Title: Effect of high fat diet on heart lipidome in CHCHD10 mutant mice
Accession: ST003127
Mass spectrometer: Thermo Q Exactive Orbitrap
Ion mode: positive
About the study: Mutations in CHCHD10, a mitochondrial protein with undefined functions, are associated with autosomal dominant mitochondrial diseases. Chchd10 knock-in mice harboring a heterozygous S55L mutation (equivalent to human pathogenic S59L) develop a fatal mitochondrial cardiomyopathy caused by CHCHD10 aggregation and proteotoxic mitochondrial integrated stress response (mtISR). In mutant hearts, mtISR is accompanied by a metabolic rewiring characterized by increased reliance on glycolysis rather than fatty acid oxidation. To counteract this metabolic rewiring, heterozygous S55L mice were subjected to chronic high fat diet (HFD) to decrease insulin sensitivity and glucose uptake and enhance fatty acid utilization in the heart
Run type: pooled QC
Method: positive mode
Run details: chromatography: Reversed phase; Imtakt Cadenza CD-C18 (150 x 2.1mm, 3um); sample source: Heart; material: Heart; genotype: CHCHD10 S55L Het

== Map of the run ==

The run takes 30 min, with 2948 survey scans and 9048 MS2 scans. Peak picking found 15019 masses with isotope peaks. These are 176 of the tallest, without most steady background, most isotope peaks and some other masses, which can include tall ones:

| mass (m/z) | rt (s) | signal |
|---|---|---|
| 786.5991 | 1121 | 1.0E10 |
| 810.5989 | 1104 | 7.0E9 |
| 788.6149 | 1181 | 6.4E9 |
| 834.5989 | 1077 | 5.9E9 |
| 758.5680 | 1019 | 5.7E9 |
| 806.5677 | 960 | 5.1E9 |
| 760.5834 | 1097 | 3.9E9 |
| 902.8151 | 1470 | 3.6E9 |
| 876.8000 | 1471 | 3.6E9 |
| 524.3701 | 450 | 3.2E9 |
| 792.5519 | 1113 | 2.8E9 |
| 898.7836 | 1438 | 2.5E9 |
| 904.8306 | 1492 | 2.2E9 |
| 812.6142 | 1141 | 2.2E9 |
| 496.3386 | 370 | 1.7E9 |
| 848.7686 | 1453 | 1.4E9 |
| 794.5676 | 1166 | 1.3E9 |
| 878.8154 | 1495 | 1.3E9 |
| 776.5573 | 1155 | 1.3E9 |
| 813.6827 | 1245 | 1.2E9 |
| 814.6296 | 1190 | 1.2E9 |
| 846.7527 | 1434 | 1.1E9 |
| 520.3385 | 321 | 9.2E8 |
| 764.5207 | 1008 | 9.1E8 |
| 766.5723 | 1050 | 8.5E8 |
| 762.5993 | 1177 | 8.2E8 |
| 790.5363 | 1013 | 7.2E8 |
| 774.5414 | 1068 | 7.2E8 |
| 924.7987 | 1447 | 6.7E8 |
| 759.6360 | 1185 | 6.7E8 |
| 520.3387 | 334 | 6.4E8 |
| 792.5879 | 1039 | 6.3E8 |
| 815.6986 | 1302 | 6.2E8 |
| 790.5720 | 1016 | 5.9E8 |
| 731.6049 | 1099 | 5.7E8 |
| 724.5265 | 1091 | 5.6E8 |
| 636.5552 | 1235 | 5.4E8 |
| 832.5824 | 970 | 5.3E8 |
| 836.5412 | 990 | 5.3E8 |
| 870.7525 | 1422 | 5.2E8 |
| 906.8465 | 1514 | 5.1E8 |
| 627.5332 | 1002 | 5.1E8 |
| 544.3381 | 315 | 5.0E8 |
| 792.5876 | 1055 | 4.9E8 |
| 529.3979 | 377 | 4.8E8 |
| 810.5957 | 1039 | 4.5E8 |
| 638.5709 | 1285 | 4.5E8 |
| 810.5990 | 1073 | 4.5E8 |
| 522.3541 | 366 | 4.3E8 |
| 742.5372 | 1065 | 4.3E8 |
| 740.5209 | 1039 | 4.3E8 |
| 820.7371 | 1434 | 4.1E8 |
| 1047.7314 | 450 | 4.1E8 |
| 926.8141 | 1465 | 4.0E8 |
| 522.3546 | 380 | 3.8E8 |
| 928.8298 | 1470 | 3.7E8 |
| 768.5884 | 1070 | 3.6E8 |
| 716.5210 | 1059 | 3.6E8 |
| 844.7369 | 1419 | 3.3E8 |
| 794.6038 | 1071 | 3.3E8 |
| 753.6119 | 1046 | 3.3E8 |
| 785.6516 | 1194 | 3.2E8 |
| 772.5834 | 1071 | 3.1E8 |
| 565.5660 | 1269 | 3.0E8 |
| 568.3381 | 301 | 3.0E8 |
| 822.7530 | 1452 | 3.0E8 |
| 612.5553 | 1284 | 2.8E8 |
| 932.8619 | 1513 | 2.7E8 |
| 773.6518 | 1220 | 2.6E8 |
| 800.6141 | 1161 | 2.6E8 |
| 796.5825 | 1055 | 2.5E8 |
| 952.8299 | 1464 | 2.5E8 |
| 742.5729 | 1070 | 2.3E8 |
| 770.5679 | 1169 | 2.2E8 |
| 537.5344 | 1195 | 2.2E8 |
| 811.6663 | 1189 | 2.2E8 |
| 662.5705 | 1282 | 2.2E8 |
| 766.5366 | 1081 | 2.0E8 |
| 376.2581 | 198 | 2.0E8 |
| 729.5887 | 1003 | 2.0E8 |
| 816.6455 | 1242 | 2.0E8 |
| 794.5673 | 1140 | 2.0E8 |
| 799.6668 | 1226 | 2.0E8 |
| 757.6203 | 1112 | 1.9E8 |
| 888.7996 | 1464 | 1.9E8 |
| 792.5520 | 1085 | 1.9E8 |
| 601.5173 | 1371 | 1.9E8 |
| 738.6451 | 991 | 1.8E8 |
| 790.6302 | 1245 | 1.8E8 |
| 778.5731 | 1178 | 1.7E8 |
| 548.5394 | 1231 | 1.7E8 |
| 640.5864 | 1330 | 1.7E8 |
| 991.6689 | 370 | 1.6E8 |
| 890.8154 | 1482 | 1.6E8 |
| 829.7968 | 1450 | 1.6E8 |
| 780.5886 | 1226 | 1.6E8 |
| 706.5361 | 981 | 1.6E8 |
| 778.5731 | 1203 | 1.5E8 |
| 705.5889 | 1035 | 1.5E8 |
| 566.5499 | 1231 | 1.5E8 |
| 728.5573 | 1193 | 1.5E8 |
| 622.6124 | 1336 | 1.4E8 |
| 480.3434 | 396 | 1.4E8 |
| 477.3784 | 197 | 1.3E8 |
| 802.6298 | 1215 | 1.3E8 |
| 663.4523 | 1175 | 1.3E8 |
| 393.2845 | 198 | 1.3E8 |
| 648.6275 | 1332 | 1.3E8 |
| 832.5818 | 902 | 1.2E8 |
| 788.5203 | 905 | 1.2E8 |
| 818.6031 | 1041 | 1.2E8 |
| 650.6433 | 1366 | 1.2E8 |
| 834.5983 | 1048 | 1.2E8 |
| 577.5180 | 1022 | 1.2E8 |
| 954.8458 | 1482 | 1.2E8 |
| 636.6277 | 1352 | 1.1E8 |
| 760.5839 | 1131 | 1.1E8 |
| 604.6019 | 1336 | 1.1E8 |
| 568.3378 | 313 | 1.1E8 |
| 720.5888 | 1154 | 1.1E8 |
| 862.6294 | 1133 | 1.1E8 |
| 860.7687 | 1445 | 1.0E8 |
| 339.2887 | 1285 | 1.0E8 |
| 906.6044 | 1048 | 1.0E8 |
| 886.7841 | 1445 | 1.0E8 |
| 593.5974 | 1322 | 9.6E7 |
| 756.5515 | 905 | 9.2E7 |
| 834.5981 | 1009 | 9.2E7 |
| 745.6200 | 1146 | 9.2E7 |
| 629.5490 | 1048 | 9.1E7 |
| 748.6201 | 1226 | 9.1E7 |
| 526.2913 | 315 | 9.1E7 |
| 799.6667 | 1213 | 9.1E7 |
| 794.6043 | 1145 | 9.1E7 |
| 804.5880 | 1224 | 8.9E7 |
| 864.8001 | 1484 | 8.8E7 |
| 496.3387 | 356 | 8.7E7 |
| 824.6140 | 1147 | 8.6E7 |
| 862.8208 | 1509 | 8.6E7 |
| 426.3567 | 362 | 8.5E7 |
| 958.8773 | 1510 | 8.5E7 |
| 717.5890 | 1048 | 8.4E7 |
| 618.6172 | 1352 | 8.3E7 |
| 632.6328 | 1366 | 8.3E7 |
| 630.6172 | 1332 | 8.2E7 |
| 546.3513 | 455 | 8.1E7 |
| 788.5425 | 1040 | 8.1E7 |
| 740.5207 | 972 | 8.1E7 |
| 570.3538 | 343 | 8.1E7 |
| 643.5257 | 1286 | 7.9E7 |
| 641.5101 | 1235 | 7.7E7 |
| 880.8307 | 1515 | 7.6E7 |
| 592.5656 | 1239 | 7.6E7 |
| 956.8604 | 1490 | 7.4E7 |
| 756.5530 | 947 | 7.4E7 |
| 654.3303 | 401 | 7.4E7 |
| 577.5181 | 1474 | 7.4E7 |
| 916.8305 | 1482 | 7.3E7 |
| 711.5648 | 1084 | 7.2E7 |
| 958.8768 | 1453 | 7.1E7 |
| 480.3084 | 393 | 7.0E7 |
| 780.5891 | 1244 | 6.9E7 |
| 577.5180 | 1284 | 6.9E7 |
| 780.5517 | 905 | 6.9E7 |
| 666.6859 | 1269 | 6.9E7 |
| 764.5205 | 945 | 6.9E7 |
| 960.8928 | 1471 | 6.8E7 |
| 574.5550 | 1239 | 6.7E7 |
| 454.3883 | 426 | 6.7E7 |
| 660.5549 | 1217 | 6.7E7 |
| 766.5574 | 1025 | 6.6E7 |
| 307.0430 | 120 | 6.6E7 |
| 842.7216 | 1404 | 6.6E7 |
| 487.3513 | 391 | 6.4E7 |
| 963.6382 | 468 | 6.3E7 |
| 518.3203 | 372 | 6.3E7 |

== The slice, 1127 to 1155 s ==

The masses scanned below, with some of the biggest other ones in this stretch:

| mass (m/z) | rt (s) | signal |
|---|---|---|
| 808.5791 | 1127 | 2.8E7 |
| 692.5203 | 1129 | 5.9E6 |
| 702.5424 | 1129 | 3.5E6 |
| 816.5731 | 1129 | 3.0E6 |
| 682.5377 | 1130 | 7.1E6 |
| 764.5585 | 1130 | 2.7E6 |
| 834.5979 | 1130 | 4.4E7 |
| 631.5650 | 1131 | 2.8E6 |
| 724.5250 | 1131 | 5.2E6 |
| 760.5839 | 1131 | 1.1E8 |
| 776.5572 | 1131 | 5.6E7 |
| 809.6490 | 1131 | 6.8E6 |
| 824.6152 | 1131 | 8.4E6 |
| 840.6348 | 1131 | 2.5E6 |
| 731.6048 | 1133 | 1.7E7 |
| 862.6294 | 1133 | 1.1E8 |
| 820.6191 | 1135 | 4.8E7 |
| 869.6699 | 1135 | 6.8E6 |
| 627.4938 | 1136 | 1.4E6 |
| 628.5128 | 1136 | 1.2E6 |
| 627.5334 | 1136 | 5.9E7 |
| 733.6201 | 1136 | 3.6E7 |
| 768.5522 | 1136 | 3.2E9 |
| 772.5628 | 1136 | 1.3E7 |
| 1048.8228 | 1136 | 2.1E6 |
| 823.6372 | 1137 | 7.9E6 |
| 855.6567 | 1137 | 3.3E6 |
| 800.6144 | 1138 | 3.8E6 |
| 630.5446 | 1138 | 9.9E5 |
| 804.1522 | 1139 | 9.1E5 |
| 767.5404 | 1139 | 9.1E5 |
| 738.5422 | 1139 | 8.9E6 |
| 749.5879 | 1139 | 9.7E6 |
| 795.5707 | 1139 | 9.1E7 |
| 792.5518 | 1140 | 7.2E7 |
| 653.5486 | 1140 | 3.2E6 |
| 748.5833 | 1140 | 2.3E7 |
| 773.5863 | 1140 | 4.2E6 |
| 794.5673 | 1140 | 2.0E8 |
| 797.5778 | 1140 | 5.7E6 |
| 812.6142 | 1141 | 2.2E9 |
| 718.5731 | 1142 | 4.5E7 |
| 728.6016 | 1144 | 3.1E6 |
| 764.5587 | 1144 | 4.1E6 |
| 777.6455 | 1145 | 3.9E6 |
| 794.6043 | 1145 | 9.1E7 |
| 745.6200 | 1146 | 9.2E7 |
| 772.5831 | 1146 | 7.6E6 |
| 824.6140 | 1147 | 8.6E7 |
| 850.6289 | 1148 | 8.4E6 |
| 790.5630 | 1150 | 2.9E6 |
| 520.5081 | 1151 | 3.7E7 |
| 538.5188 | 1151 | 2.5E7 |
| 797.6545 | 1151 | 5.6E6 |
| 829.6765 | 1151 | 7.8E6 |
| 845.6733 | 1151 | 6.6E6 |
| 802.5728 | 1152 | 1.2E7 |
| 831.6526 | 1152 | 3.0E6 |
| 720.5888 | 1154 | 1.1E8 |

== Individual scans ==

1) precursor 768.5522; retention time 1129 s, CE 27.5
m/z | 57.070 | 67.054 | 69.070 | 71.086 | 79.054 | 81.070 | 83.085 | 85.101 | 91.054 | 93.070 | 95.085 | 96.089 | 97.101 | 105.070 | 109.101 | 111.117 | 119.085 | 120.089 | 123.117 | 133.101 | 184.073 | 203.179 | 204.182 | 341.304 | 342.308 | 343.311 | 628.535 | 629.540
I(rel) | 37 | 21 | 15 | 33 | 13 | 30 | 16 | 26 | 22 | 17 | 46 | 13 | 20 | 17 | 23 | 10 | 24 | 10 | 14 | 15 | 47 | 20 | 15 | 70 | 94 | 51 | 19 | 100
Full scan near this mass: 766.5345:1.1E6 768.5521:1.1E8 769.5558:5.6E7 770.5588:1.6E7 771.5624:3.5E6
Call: The ion is C43H79NO8P+.
Annotated peaks:
- 341.304: C21H41O3+
- 203.179: C15H23+
- 133.101: C10H13+
- 123.117: C9H15+
- 119.085: C9H11+
- 111.117: C8H15+
- 109.101: C8H13+
- 105.070: C8H9+
- 97.101: C7H13+
- 95.085: C7H11+
- 93.070: C7H9+
- 91.054: C7H7+
- 85.101: C6H13+
- 83.085: C6H11+
- 81.070: C6H9+
- 79.054: C6H7+
- 71.086: C5H11+
- 69.070: C5H9+
- 67.054: C5H7+
- 57.070: C4H9+

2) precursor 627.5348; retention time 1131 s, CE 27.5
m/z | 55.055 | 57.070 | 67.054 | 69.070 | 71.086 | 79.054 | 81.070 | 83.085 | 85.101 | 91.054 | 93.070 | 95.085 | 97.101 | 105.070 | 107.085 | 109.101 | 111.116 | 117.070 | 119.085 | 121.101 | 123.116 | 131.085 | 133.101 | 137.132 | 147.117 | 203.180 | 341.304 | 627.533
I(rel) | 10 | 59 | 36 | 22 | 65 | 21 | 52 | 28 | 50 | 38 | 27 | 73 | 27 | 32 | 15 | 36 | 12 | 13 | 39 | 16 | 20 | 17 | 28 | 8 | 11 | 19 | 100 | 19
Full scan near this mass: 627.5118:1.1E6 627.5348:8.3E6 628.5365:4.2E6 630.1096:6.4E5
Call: Ion formula probably C41H71O4+.
Annotated peaks:
- 627.533: C41H71O4+ precursor
- 341.304: C21H41O3+
- 203.180: C15H23+
- 147.117: C11H15+
- 137.132: C10H17+
- 133.101: C10H13+
- 131.085: C10H11+
- 123.116: C9H15+
- 121.101: C9H13+
- 119.085: C9H11+
- 117.070: C9H9+
- 111.116: C8H15+
- 109.101: C8H13+
- 107.085: C8H11+
- 105.070: C8H9+
- 97.101: C7H13+
- 95.085: C7H11+
- 93.070: C7H9+
- 91.054: C7H7+
- 85.101: C6H13+
- 83.085: C6H11+
- 81.070: C6H9+
- 79.054: C6H7+
- 71.086: C5H11+
- 69.070: C5H9+
- 67.054: C5H7+
- 57.070: C4H9+
- 55.055: C4H7+

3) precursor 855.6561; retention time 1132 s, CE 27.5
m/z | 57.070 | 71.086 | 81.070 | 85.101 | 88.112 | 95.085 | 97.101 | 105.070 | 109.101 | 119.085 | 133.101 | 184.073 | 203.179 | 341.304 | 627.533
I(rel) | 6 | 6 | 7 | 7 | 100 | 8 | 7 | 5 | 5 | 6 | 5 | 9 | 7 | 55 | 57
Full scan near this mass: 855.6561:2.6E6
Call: Low-mass fragments fit 119.085 C9H11+, 109.101 C8H13+, 97.101 C7H13+, 95.085 C7H11+, 88.112 C5H14N+, 85.101 C6H13+, 81.070 C6H9+, 71.086 C5H11+, 57.070 C4H9+. Formula: undetermined. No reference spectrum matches.

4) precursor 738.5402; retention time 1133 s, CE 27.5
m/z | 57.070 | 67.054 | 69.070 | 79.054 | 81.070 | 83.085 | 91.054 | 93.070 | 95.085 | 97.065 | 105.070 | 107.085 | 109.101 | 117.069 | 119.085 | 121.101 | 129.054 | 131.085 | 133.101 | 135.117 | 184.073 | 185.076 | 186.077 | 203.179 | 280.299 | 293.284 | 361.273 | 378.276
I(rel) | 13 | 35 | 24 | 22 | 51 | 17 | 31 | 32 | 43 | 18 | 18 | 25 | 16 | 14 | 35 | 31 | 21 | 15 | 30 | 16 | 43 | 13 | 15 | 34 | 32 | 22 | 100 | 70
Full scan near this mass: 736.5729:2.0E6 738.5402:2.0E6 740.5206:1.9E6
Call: The ion is C42H77NO7P+. Likely class: Glycerophospholipids.
Annotated peaks:
- 378.276: C19H41NO4P+
- 361.273: C23H37O3+
- 293.284: C20H37O+
- 280.299: C19H38N+
- 203.179: C15H23+
- 135.117: C10H15+
- 133.101: C10H13+
- 131.085: C10H11+
- 129.054: C6H9O3+
- 121.101: C9H13+
- 119.085: C9H11+
- 117.069: C9H9+
- 109.101: C8H13+
- 107.085: C8H11+
- 105.070: C8H9+
- 97.065: C6H9O+
- 95.085: C7H11+
- 93.070: C7H9+
- 91.054: C7H7+
- 83.085: C6H11+
- 81.070: C6H9+
- 79.054: C6H7+
- 69.070: C5H9+
- 67.054: C5H7+
- 57.070: C4H9+

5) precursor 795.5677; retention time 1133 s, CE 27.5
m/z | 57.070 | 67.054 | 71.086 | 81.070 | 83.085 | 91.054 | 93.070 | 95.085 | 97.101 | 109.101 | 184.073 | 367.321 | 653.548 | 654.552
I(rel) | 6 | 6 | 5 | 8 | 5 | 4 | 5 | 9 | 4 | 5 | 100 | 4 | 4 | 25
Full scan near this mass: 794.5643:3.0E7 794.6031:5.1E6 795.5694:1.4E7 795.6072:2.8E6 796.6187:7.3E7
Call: Ion formula probably C45H81NO8P+. What was isolated is the M+1 isotope of that ion.

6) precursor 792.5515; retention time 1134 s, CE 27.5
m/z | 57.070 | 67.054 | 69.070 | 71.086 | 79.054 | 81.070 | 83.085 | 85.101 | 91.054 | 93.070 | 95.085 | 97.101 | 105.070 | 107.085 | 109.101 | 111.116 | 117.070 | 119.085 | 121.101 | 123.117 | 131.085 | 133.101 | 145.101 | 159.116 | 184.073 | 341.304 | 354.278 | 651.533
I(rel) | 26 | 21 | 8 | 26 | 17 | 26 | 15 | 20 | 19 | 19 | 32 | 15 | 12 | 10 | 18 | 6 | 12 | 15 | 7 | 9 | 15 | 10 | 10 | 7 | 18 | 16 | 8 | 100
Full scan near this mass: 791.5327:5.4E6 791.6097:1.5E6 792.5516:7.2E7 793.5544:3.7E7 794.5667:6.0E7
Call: The ion is C45H79NO8P+.
Annotated peaks:
- 651.533: C43H71O4+
- 354.278: C24H36NO+
- 341.304: C21H41O3+
- 159.116: C12H15+
- 145.101: C11H13+
- 133.101: C10H13+
- 131.085: C10H11+
- 123.117: C9H15+
- 121.101: C9H13+
- 119.085: C9H11+
- 117.070: C9H9+
- 111.116: C8H15+
- 109.101: C8H13+
- 107.085: C8H11+
- 105.070: C8H9+
- 97.101: C7H13+
- 95.085: C7H11+
- 93.070: C7H9+
- 91.054: C7H7+
- 85.101: C6H13+
- 83.085: C6H11+
- 81.070: C6H9+
- 79.054: C6H7+
- 71.086: C5H11+
- 69.070: C5H9+
- 67.054: C5H7+
- 57.070: C4H9+

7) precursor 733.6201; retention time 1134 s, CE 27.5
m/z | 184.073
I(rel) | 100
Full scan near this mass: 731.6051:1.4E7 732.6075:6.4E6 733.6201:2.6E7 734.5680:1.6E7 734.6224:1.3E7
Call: Level 3: SM 36:0;O2 | C41H85N2O6P | [M+H]+. Sum composition; the individual chains are not resolved.

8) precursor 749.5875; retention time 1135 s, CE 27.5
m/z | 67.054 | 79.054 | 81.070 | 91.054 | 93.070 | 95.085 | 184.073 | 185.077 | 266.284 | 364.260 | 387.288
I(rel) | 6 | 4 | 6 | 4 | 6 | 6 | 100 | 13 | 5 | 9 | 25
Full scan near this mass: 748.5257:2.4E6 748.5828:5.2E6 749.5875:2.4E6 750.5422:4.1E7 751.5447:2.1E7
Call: Tentatively the lipid PC 33:0 (C41H82NO8P, [M+H]+). What was isolated is the M+1 isotope of that ion.

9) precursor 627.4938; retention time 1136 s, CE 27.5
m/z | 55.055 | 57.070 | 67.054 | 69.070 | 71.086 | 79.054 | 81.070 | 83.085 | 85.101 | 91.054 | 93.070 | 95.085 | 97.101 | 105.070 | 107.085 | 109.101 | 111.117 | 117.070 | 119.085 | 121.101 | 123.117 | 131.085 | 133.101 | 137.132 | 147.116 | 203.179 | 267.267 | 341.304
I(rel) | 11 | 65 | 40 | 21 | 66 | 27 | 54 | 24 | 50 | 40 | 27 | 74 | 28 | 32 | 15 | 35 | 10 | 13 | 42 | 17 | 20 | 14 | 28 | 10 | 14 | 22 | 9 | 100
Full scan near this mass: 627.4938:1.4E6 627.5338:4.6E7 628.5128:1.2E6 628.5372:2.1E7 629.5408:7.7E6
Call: Low-mass fragments fit 147.116 C11H15+, 137.132 C10H17+, 133.101 C10H13+, 131.085 C10H11+, 123.117 C9H15+, 121.101 C9H13+, 119.085 C9H11+, 117.070 C9H9+, 111.117 C8H15+, 109.101 C8H13+, 107.085 C8H11+, 105.070 C8H9+, 97.101 C7H13+, 95.085 C7H11+, 93.070 C7H9+, 91.054 C7H7+, 85.101 C6H13+, 83.085 C6H11+, 81.070 C6H9+, 79.054 C6H7+, 71.086 C5H11+, 69.070 C5H9+, 67.054 C5H7+, 57.070 C4H9+, 55.055 C4H7+. Commonly read as 91.054 (benzyl or tropylium), though other structures fit. Tentative formulas, best first: C35H67N2O7+, score 0.35. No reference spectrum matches. The spectrum may be mixed.

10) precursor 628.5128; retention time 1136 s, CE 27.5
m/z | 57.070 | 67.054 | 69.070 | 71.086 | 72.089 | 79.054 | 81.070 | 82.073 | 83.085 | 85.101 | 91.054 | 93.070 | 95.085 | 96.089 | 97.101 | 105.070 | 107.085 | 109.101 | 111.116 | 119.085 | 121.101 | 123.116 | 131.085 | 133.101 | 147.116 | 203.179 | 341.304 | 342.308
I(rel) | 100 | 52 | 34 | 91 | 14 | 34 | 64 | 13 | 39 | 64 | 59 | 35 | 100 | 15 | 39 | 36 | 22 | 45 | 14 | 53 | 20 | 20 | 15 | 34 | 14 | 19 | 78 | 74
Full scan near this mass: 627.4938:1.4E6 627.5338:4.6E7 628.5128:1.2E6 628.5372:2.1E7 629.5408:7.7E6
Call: Low-mass fragments fit 147.116 C11H15+, 133.101 C10H13+, 131.085 C10H11+, 123.116 C9H15+, 121.101 C9H13+, 119.085 C9H11+, 111.116 C8H15+, 109.101 C8H13+, 107.085 C8H11+, 105.070 C8H9+, 97.101 C7H13+, 95.085 C7H11+, 93.070 C7H9+, 91.054 C7H7+, 85.101 C6H13+, 83.085 C6H11+, 81.070 C6H9+, 79.054 C6H7+, 71.086 C5H11+, 69.070 C5H9+, 67.054 C5H7+, 57.070 C4H9+. Commonly read as 91.054 (benzyl or tropylium), though other structures fit. Formula: undetermined. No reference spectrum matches. The spectrum may be mixed.

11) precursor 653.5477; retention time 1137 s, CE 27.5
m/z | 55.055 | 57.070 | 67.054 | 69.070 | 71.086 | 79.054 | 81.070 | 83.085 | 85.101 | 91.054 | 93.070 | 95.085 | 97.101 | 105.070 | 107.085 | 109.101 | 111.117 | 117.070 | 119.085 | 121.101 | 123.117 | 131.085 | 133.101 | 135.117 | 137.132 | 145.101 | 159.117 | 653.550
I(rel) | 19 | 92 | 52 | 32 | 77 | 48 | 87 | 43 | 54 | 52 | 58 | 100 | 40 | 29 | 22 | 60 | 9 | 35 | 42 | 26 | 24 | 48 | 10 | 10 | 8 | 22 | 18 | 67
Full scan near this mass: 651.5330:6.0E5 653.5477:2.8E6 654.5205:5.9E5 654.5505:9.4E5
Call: The ion is C41H74NaO4+. This ion alone may not settle the call.
Annotated peaks:
- 653.550: C41H74NaO4+ precursor
- 159.117: C12H15+
- 145.101: C11H13+
- 137.132: C10H17+
- 135.117: C10H15+
- 133.101: C10H13+
- 131.085: C10H11+
- 123.117: C9H15+
- 121.101: C9H13+
- 119.085: C9H11+
- 117.070: C9H9+
- 111.117: C8H15+
- 109.101: C8H13+
- 107.085: C8H11+
- 105.070: C8H9+
- 97.101: C7H13+
- 95.085: C7H11+
- 93.070: C7H9+
- 91.054: C7H7+
- 85.101: C6H13+
- 83.085: C6H11+
- 81.070: C6H9+
- 79.054: C6H7+
- 71.086: C5H11+
- 69.070: C5H9+
- 67.054: C5H7+
- 57.070: C4H9+
- 55.055: C4H7+

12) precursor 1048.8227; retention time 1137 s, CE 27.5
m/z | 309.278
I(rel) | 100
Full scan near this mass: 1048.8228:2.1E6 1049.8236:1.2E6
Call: Likely formula C58H110O14 ([M+NH4]+, ion C58H114NO14+).
Candidates for C58H110O14 [M+NH4]+, with the chance of each:
- CCCCCCCCC=CCCCCCCCC(=O)OCCOCCOCCOCCOCCOCCOCCOCCOCCOCCOCCOC(=O)CCCCCCCC=CCCCCCCCC (in silico) (0.20)
- not listed (0.80)
Annotated peaks:
- 309.278: C20H37O2+

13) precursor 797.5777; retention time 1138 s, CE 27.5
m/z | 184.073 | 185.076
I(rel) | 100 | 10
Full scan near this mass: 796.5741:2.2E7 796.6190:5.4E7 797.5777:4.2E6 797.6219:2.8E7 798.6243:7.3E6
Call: Tentatively the lipid PC 36:5 (C44H78NO8P, [M+NH4]+). A better scan would help confirm this. The spectrum may be mixed.

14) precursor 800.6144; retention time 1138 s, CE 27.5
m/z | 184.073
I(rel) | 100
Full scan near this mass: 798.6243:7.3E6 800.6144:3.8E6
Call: The ion is C45H87NO8P+. Likely class: Glycerophospholipids.

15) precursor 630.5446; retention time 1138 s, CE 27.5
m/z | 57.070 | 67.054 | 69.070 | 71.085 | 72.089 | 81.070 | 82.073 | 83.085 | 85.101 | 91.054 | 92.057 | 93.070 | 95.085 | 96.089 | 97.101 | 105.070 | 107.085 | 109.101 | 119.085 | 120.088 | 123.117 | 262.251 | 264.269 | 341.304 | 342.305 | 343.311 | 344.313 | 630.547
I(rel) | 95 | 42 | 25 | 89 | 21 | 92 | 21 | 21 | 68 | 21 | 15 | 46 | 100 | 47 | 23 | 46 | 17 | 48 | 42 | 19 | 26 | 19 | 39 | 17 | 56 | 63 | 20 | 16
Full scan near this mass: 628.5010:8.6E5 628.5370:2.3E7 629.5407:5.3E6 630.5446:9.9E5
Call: Tentative formulas, best first: C40H72NO4+, score 0.72. If right, neutral C40H68O4, [M+NH4]+. If C40H72NO4+: fragments: 341.304 C21H41O3+, 264.269 C18H34N+, 123.117 C9H15+, 119.085 C9H11+, 109.101 C8H13+, 107.085 C8H11+, 105.070 C8H9+, 97.101 C7H13+, 95.085 C7H11+, 93.070 C7H9+, 91.054 C7H7+, 85.101 C6H13+, 83.085 C6H11+, 81.070 C6H9+, 71.085 C5H11+, 69.070 C5H9+, 67.054 C5H7+, 57.070 C4H9+. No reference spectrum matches.

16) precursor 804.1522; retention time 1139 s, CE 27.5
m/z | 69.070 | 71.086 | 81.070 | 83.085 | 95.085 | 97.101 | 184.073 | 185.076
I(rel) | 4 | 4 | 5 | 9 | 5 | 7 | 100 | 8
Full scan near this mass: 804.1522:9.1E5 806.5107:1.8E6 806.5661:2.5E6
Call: Low-mass fragments fit 97.101 C7H13+, 95.085 C7H11+, 83.085 C6H11+. Formula: undetermined. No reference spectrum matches.

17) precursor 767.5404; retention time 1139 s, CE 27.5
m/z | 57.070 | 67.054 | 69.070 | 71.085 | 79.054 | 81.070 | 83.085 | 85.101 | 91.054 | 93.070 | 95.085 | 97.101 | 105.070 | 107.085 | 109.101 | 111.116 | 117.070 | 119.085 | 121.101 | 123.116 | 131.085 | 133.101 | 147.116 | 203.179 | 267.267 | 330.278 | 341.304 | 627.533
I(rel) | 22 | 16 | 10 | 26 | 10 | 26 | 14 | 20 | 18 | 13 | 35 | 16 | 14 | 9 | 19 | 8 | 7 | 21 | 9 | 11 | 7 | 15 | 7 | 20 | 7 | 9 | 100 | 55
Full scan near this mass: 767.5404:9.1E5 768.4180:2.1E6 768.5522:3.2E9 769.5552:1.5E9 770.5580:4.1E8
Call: Ion formula probably C43H77NO8P+. What was isolated is the M+1 isotope of that ion.

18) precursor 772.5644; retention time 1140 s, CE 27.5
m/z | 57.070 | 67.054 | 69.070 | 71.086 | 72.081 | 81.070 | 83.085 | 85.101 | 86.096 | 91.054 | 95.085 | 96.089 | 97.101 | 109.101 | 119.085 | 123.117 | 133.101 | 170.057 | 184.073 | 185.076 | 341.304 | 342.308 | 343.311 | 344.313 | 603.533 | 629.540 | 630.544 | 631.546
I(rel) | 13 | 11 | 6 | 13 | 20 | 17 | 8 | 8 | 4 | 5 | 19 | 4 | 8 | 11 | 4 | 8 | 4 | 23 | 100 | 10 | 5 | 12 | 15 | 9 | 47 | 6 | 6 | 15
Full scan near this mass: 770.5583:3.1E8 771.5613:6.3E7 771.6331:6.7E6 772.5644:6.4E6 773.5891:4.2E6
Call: Ion formula probably C42H80N2O8P+. What was isolated is the M+1 isotope of that ion.

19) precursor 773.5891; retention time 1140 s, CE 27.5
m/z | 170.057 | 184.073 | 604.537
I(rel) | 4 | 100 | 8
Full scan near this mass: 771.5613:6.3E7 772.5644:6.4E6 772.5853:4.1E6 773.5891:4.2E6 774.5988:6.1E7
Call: The ion is C43H83NO8P+. Likely class: Glycerophospholipids. What was isolated is the M+1 isotope of that ion.

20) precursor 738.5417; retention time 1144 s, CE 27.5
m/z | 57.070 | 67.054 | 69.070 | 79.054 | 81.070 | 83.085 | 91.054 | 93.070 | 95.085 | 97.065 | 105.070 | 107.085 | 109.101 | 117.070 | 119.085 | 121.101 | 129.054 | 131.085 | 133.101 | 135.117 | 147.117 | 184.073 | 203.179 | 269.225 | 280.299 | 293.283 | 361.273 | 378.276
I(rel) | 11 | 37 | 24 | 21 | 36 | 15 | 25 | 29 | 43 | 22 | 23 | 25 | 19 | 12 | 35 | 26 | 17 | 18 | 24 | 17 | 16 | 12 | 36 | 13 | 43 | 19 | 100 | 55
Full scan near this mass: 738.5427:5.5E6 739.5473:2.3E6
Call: The ion is C42H77NO7P+.
Annotated peaks:
- 378.276: C19H41NO4P+
- 361.273: C23H37O3+
- 293.283: C20H37O+
- 280.299: C19H38N+
- 269.225: C20H29+
- 203.179: C15H23+
- 147.117: C11H15+
- 135.117: C10H15+
- 133.101: C10H13+
- 131.085: C10H11+
- 129.054: C6H9O3+
- 121.101: C9H13+
- 119.085: C9H11+
- 117.070: C9H9+
- 109.101: C8H13+
- 107.085: C8H11+
- 105.070: C8H9+
- 97.065: C6H9O+
- 95.085: C7H11+
- 93.070: C7H9+
- 91.054: C7H7+
- 83.085: C6H11+
- 81.070: C6H9+
- 79.054: C6H7+
- 69.070: C5H9+
- 67.054: C5H7+
- 57.070: C4H9+

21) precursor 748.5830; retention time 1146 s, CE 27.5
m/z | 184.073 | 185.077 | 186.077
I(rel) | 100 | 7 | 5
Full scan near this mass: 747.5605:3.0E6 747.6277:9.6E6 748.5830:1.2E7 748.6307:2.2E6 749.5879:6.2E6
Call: PC 33:0, C41H82NO8P, [M+H]+; phosphatidylcholine by its class-specific fragments.

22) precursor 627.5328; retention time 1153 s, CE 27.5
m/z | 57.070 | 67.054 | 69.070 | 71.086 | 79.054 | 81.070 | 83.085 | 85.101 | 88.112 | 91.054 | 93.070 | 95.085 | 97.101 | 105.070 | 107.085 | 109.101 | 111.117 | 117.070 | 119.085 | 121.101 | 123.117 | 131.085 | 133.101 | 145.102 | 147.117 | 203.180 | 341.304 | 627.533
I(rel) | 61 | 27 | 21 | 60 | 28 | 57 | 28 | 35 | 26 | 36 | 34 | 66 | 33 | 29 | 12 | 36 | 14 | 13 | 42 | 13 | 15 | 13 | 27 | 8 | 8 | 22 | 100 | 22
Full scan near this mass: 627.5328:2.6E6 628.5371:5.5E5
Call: Ion formula probably C41H71O4+.
Annotated peaks:
- 627.533: C41H71O4+ precursor
- 341.304: C21H41O3+
- 203.180: C15H23+
- 147.117: C11H15+
- 145.102: C11H13+
- 133.101: C10H13+
- 131.085: C10H11+
- 123.117: C9H15+
- 121.101: C9H13+
- 119.085: C9H11+
- 117.070: C9H9+
- 111.117: C8H15+
- 109.101: C8H13+
- 107.085: C8H11+
- 105.070: C8H9+
- 97.101: C7H13+
- 95.085: C7H11+
- 93.070: C7H9+
- 91.054: C7H7+
- 85.101: C6H13+
- 83.085: C6H11+
- 81.070: C6H9+
- 79.054: C6H7+
- 71.086: C5H11+
- 69.070: C5H9+
- 67.054: C5H7+
- 57.070: C4H9+

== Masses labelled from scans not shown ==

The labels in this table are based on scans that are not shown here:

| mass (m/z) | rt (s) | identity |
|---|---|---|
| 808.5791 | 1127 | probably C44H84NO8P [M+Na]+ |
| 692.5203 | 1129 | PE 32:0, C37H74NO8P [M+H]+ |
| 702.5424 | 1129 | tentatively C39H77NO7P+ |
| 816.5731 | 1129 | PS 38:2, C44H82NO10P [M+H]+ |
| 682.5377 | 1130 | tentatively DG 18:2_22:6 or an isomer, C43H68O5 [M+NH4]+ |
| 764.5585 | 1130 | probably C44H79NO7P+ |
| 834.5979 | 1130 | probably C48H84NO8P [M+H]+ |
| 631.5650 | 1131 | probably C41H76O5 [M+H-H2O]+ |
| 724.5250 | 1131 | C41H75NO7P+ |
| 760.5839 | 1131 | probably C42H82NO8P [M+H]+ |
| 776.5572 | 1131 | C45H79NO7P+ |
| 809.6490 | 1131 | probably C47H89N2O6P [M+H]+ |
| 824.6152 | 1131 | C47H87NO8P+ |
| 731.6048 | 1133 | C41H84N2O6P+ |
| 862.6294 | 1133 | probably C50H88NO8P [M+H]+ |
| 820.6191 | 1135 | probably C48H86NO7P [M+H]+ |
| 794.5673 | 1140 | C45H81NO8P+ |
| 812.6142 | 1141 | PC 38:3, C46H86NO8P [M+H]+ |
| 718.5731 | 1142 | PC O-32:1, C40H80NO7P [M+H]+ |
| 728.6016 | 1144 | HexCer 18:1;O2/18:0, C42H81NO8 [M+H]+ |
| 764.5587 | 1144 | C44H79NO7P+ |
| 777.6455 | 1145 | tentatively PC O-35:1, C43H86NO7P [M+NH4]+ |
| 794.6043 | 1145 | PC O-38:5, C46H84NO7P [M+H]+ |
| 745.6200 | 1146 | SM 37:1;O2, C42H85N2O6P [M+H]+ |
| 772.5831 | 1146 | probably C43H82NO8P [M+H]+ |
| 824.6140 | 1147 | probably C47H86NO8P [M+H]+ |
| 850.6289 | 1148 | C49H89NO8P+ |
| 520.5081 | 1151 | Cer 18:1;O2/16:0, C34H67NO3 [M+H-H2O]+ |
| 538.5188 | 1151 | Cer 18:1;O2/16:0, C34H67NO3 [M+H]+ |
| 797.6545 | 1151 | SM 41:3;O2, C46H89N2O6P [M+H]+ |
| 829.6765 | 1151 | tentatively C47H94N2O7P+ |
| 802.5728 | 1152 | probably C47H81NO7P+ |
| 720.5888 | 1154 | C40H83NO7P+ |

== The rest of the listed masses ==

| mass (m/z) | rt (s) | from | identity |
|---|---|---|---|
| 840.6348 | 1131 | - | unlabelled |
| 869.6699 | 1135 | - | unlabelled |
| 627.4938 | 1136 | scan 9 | unlabelled |
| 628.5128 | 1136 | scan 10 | unlabelled |
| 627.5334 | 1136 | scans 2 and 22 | tentatively C41H71O4+ |
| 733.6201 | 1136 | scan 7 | SM 36:0;O2, C41H85N2O6P [M+H]+ |
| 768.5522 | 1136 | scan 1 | C43H79NO8P+ |
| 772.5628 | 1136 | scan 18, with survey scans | probably an isotope peak of 768.5522 |
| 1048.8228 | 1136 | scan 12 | probably C58H110O14 [M+NH4]+ |
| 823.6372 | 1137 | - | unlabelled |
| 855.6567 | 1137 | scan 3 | unlabelled |
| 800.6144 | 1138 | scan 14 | C45H87NO8P+ |
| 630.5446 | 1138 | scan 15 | unlabelled |
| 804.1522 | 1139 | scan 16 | unlabelled |
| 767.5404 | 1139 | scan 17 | perhaps an isotope peak of C43H77NO8P+ |
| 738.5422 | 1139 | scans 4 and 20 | C42H77NO7P+ |
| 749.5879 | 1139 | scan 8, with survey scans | probably an isotope peak of 748.5833 |
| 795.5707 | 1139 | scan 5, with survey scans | probably an isotope peak of 794.5673 |
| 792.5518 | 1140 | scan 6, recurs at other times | C45H79NO8P+ (perhaps background, or a peak's tail) |
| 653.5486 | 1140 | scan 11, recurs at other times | probably C41H74NaO4+ (perhaps background, or a peak's tail) |
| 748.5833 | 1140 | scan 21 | PC 33:0, C41H82NO8P [M+H]+ |
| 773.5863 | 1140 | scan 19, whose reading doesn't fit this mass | unlabelled |
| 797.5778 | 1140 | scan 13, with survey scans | probably an isotope peak of 794.5673, and not the ion that its scan alone suggests |
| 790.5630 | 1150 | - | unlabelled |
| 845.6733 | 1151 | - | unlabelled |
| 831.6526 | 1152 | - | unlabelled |